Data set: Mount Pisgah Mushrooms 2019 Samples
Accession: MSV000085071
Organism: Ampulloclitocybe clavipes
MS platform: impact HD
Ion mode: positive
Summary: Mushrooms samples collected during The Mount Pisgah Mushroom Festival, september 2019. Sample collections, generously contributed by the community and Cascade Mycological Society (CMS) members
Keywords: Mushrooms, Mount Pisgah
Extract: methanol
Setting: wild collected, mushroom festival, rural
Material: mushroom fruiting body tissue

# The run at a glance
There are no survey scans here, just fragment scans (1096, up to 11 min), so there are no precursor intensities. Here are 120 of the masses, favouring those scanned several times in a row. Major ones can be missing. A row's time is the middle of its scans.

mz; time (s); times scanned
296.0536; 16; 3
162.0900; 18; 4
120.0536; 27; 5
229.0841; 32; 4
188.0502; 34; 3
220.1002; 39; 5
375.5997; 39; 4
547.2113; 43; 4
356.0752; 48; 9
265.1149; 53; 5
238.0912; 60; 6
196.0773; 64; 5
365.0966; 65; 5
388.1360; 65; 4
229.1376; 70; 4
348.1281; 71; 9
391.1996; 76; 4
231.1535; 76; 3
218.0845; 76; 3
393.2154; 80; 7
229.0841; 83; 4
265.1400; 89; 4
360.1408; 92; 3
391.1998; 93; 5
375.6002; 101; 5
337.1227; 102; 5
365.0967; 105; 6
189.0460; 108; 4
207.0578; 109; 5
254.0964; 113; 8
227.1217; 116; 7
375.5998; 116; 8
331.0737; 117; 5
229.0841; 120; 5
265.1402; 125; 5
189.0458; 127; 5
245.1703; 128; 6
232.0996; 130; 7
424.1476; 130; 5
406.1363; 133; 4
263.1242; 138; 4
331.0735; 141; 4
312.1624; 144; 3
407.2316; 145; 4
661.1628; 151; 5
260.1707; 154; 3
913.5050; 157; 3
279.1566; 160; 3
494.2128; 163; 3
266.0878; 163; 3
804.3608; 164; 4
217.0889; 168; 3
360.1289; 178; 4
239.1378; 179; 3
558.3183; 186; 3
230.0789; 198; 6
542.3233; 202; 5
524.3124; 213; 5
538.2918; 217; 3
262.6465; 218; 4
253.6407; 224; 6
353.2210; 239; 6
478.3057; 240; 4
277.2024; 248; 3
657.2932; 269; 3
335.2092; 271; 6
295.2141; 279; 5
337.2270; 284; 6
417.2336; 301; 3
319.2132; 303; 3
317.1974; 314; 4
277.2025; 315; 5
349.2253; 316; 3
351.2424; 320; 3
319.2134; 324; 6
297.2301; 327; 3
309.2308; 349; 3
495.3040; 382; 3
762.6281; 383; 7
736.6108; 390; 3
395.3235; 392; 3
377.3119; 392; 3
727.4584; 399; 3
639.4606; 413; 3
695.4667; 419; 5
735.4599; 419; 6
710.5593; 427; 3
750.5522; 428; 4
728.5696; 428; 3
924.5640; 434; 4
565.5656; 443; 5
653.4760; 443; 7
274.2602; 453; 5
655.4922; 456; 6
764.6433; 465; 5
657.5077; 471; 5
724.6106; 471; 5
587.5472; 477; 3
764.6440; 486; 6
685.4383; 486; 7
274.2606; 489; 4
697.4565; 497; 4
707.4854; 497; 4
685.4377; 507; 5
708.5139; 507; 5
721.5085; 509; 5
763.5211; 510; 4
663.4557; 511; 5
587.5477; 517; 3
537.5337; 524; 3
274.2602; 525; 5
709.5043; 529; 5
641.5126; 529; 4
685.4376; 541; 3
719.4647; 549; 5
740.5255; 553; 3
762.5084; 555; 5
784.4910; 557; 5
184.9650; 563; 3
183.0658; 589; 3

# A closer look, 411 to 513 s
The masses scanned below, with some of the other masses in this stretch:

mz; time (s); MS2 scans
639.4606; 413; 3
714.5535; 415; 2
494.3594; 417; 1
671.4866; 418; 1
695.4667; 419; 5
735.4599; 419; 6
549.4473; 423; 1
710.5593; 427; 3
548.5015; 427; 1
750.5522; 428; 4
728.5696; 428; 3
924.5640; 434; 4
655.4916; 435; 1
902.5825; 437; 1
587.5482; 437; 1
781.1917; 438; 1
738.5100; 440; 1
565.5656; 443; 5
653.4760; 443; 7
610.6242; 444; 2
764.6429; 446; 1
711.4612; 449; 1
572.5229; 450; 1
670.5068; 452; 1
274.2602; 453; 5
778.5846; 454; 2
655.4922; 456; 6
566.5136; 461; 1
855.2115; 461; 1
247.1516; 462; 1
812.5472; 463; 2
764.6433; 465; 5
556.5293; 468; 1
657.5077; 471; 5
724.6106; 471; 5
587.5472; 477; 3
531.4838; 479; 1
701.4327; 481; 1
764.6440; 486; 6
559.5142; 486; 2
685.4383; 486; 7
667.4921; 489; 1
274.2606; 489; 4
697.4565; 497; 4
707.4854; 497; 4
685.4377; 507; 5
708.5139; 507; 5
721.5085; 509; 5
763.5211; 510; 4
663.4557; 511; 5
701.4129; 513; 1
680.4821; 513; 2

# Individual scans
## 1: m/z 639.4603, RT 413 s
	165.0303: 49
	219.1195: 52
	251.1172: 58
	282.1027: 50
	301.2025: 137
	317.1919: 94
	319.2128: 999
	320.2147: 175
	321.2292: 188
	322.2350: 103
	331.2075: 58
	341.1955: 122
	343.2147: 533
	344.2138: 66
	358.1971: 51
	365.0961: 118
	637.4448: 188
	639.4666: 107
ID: Formula candidates: C35H63N2O8+ 0.20.

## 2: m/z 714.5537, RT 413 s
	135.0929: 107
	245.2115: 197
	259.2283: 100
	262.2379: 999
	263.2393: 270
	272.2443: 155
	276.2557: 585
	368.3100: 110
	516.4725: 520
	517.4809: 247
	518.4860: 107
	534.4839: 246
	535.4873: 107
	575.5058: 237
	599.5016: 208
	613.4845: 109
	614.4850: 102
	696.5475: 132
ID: Assigned ions: 517.4809 C31H65O5+, 262.2379 C14H32NO3+. A weak lead: HexCer 34:2;O3, C40H75NO9, [M+H]+. Estimated probability 0.67.

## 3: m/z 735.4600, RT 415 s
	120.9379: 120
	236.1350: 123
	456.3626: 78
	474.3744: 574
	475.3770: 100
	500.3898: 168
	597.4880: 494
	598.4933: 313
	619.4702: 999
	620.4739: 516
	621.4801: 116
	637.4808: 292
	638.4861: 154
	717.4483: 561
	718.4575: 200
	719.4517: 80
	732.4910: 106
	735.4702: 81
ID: Tentative composition C39H69NaO9P+. A better scan would help confirm this.

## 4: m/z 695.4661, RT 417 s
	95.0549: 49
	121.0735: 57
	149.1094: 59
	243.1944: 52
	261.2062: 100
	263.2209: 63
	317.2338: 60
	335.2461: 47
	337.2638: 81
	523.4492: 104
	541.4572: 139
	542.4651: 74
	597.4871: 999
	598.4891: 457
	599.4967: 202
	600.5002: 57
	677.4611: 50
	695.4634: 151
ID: Tentative composition C39H68O8P+. Estimated probability 0.60.

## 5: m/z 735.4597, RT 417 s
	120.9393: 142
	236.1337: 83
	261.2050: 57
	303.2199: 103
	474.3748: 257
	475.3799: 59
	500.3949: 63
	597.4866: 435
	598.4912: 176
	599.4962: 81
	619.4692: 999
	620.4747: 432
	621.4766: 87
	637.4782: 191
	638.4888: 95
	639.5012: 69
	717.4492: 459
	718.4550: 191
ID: Tentative composition C39H69NaO9P+. A better scan would help confirm this.

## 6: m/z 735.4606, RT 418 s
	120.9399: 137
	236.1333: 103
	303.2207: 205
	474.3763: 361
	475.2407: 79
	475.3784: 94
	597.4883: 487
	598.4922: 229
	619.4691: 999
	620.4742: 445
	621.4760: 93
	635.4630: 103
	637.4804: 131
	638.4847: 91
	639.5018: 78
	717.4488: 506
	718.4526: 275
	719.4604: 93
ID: Tentative composition C39H69NaO9P+. A better scan would help confirm this. Estimated probability 0.71.

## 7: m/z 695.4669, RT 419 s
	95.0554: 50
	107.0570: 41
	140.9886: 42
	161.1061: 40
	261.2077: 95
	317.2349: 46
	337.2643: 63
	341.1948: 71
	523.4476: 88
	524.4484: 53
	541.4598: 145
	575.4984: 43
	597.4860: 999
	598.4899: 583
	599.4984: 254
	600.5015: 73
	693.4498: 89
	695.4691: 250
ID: Tentative composition C39H68O8P+. Estimated probability 0.60.

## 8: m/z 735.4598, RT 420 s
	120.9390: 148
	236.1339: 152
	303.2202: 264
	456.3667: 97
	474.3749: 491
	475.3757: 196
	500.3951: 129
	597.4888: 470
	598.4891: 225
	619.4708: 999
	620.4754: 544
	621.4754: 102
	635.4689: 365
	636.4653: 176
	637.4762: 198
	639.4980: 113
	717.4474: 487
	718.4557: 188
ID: Tentative composition C39H69NaO9P+. A better scan would help confirm this.

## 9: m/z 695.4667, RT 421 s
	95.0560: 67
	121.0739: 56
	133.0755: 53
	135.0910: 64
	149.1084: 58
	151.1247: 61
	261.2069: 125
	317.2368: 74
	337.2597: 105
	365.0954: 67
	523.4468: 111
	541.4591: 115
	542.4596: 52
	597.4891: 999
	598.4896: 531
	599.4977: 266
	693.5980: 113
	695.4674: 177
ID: Tentative composition C39H68O8P+. Estimated probability 0.60.

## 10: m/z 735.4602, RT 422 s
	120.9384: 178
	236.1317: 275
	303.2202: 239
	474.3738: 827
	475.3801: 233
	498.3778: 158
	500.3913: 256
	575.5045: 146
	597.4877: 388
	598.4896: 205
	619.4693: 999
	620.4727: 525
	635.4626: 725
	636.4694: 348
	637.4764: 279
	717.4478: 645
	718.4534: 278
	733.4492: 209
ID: Tentative composition C39H69NaO9P+. A better scan would help confirm this.

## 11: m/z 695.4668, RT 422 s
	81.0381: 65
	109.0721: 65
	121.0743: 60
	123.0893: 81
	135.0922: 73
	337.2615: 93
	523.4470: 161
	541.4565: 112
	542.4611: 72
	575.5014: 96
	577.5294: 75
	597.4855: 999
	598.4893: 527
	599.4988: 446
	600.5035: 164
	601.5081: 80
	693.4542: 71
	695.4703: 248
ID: Probably PA 34:2, C37H69O8P, as [M+Na]+. A better scan would help confirm this. Estimated probability 0.84.

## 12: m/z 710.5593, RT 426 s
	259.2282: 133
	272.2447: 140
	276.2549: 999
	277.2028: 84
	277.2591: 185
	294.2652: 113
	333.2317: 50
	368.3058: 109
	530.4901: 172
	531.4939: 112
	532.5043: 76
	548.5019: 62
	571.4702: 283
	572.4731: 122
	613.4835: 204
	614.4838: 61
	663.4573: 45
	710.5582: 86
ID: Tentative composition C41H76NO8+. A better scan would help confirm this.

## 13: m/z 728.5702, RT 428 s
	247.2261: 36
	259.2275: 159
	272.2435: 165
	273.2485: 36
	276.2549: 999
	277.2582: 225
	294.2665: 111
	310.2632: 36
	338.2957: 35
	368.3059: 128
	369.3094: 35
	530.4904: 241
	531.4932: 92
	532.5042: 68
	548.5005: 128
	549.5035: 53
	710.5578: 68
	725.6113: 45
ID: A weak lead: HexCer 35:2;O3, C41H77NO9, [M+H]+. A better scan would help confirm this. Estimated probability 0.70.

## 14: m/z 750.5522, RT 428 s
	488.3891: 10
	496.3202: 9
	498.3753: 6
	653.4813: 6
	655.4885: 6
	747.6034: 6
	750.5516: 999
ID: Comes out with scan 13, and the two masses fit one molecule, C41H77NO9, as [M+H]+ there and [M+Na]+ here. Going by this scan only: Tentative composition C43H76NO9+. A better scan would help confirm this.

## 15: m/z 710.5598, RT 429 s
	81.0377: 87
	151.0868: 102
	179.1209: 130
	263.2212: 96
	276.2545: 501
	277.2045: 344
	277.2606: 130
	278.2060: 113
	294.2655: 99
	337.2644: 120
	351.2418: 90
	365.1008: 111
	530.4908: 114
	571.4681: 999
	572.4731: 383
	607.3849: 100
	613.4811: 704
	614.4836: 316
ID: Appears at about the same time as scan 13, and the two masses fit one molecule, C41H77NO9, as [M+H]+ there and [M+H-H2O]+ here. That would make the ion C41H76NO8+.

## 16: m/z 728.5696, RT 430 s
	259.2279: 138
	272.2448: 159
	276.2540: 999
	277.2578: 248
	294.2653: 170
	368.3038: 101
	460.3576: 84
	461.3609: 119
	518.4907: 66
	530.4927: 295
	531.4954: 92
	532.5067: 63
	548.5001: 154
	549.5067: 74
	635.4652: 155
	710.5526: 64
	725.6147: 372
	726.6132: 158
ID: Tentative composition C41H78NO9+. A better scan would help confirm this.

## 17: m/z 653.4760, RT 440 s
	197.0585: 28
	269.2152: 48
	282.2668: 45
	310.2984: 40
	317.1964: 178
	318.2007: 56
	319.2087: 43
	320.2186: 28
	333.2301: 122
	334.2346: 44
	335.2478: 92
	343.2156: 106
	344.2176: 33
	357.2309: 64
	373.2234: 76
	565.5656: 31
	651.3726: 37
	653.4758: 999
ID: Unassigned.

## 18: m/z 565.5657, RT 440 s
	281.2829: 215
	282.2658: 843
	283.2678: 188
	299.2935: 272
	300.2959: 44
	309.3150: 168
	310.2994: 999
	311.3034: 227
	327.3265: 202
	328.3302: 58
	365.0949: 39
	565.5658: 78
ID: Formula candidates: C36H73N2O2+ 0.16.

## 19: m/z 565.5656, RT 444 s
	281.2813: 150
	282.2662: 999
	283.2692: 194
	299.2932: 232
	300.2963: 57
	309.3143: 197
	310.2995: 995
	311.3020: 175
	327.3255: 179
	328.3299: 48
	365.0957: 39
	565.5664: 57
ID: Formula candidates: C36H73N2O2+ 0.17.

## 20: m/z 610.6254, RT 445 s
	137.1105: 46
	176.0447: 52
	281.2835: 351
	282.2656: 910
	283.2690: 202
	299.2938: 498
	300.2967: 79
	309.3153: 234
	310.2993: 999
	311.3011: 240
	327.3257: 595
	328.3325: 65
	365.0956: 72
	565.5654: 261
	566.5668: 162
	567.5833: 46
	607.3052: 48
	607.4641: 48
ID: Formula candidates: C38H80N3O2+ 0.51. Top candidate: [M+H]+ of C38H79N3O2. Neutral losses: C2H7N to 565.5654.

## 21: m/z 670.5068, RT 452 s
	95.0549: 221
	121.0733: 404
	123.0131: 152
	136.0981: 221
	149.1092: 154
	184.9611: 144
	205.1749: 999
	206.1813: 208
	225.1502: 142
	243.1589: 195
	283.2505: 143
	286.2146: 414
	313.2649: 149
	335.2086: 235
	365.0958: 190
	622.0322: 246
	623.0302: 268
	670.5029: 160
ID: Not annotated.

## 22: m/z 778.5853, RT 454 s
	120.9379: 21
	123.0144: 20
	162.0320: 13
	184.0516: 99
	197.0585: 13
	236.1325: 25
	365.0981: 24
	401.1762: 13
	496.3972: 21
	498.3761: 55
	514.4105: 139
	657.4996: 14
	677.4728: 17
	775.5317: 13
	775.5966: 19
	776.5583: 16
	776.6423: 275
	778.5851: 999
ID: Tentative composition C43H81NNaO9+. Another ion of the same compound would help confirm this. Estimated probability 0.66.

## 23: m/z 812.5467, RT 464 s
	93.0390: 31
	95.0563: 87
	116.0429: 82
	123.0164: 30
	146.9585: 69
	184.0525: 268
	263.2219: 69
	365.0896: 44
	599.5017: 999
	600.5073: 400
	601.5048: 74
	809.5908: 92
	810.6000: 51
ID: Assigned ions: 599.5017 C39H67O4+, 263.2219 C14H31O4+. Tentative composition C44H79NO10P+. Estimated probability 0.89.

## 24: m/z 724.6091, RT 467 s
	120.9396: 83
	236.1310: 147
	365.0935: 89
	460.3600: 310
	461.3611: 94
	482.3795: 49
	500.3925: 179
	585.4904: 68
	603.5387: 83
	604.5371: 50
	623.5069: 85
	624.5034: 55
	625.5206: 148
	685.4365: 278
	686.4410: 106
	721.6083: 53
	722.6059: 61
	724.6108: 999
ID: Tentative composition C43H82NO7+. A better scan would help confirm this.

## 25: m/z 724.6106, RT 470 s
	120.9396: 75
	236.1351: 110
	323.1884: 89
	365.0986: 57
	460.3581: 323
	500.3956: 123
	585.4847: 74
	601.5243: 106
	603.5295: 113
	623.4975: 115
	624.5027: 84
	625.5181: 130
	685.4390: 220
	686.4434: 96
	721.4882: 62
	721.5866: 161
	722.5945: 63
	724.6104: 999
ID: Peaks explained: 625.5181 C41H69O4+, 500.3956 C28H54NO6+. Tentative composition C43H82NO7+.

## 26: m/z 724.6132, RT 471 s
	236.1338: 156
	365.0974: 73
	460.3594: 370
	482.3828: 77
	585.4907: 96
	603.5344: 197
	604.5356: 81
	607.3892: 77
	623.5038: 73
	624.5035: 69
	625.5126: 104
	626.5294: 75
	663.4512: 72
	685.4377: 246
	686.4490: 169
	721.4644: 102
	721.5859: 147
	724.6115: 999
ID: Tentative composition C43H82NO7+. A better scan would help confirm this.

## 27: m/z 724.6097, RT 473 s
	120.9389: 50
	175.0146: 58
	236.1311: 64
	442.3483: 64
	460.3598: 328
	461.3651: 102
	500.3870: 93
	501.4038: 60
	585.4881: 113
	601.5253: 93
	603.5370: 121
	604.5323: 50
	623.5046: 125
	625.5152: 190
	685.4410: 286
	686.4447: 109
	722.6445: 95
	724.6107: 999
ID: Tentative composition C43H82NO7+. A better scan would help confirm this.

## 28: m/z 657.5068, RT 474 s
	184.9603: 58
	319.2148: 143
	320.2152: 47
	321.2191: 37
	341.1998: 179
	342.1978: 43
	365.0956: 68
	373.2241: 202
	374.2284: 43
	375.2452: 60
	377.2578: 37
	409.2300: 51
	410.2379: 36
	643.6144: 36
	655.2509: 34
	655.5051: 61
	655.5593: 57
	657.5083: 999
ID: Formula candidates: C36H69N2O8+ 0.12.

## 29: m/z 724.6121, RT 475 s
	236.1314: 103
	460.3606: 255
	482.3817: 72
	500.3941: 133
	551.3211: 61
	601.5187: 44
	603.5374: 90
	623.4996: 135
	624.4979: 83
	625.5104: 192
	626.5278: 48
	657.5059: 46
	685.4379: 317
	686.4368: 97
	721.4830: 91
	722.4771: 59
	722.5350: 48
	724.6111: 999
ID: Tentative composition C43H82NO7+. A better scan would help confirm this.

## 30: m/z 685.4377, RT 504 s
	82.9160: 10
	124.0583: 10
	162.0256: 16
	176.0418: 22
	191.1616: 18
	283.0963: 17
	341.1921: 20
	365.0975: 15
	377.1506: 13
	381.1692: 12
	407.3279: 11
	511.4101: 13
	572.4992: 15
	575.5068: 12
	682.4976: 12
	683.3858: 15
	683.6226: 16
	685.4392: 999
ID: Tentative composition C42H63NaO4P+. Another ion of the same compound would help confirm this.

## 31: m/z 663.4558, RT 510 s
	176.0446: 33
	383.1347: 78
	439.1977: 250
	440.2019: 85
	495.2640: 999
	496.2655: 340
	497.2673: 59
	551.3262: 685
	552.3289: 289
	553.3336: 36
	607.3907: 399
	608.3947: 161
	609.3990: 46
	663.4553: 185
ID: [M+H]+, C42H63O4P, CC(C)(C)c1ccc(OP(=O)(Oc2ccc(C(C)(C)C)cc2C(C)(C)C)Oc2ccc(C(C)(C)C)cc2C(C)(C)C)c(C(C)(C)C)c1, Tris(2,4-di-tert-butylphenyl)phosphate [level 2]. Belongs to Organic acids and derivatives / Organic phosphoric acids and derivatives.

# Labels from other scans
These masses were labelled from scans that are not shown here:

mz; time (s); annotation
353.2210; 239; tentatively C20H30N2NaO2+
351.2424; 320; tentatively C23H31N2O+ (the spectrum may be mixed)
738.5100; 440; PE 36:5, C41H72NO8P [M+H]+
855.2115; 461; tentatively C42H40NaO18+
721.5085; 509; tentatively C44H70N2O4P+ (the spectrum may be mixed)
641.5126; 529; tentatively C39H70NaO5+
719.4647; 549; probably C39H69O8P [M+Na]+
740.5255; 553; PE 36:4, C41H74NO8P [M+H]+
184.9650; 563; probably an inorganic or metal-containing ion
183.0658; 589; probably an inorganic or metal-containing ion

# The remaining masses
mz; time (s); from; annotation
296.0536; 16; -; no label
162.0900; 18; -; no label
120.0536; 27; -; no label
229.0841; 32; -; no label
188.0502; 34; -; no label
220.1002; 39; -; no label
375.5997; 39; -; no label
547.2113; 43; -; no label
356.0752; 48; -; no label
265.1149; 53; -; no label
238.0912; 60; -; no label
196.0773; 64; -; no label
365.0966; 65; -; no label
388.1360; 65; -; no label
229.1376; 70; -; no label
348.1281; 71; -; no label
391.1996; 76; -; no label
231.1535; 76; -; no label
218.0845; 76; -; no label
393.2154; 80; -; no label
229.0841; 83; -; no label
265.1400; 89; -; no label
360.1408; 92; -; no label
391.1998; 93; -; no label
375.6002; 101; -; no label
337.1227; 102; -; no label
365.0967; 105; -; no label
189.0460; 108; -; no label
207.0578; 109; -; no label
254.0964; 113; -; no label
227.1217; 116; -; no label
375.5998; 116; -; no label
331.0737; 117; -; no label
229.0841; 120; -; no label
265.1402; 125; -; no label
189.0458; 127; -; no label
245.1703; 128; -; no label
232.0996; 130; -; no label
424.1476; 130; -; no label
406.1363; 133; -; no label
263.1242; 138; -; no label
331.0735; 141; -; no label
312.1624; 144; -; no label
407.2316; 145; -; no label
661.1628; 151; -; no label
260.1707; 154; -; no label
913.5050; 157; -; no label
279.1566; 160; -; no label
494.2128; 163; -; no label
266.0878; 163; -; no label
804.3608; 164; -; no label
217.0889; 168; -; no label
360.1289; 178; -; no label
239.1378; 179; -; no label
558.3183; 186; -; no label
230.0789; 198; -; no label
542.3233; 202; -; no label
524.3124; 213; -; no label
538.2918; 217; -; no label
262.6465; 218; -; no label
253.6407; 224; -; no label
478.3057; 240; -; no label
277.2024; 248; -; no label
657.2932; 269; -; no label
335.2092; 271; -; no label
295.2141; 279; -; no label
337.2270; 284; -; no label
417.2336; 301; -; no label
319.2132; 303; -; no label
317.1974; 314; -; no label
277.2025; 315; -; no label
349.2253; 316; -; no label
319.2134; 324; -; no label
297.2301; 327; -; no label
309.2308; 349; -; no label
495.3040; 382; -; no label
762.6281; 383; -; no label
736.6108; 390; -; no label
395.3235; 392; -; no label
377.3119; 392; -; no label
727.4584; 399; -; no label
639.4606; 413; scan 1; no label
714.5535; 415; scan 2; tentatively HexCer 34:2;O3, C40H75NO9 [M+H]+
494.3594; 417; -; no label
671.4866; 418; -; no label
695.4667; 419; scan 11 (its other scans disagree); likely PA 34:2, C37H69O8P [M+Na]+
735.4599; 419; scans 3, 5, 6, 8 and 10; tentatively C39H69NaO9P+
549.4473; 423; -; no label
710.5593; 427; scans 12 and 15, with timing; probably [M+H-H2O]+ of the molecule that gives 728.5696 (tentatively HexCer 35:2;O3)
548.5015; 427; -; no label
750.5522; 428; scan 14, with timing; tentatively C43H76NO9+, though it may just be [M+Na]+ of the molecule that gives 728.5696 (tentatively HexCer 35:2;O3)
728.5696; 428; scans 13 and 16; tentatively HexCer 35:2;O3, C41H77NO9 [M+H]+
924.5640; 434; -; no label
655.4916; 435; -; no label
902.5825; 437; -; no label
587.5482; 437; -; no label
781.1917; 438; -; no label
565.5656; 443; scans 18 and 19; no label
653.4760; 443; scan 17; no label
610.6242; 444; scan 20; no label
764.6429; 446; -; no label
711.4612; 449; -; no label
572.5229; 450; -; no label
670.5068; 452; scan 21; no label
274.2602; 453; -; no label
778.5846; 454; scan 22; tentatively C43H81NNaO9+
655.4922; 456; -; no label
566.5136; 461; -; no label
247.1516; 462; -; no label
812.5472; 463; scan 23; tentatively C44H79NO10P+
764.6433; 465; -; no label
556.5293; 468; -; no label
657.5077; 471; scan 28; no label
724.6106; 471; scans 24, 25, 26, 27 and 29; tentatively C43H82NO7+
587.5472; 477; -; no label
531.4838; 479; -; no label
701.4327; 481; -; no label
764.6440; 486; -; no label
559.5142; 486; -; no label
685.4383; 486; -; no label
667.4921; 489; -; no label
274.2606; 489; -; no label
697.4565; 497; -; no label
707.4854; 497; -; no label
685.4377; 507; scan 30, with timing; probably [M+Na]+ of the molecule that gives 663.4557 (putatively Tris(2,4-di-tert-butylphenyl)phosphate), usually a lab contaminant
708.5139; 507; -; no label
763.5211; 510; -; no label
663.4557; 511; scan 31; putatively Tris(2,4-di-tert-butylphenyl)phosphate, C42H63O4P [M+H]+, usually a lab contaminant
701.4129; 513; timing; probably [M+K]+ of the molecule that gives 663.4557 (putatively Tris(2,4-di-tert-butylphenyl)phosphate), usually a lab contaminant
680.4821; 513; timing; probably [M+NH4]+ of the molecule that gives 663.4557 (putatively Tris(2,4-di-tert-butylphenyl)phosphate), usually a lab contaminant
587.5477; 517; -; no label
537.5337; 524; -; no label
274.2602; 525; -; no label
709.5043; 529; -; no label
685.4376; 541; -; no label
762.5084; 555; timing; probably [M+Na]+ of the molecule that gives 740.5255 (PE 36:4)
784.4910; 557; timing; probably [M+2Na-H]+ of the molecule that gives 740.5255 (PE 36:4)

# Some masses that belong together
- At 428 s, 2 masses probably come from one molecule, tentatively HexCer 35:2;O3 (C41H77NO9): 728.5696 [M+H]+ and 710.5593 [M+H-H2O]+.
- At 511 s, 4 masses probably come from one molecule, putatively Tris(2,4-di-tert-butylphenyl)phosphate (C42H63O4P), usually a lab contaminant: 663.4557 [M+H]+, 685.4377 [M+Na]+, 680.4821 [M+NH4]+ and 701.4129 [M+K]+.
- At 553 s, 3 masses probably come from one molecule, PE 36:4 (C41H74NO8P): 740.5255 [M+H]+, 762.5084 [M+Na]+ and 784.4910 [M+2Na-H]+.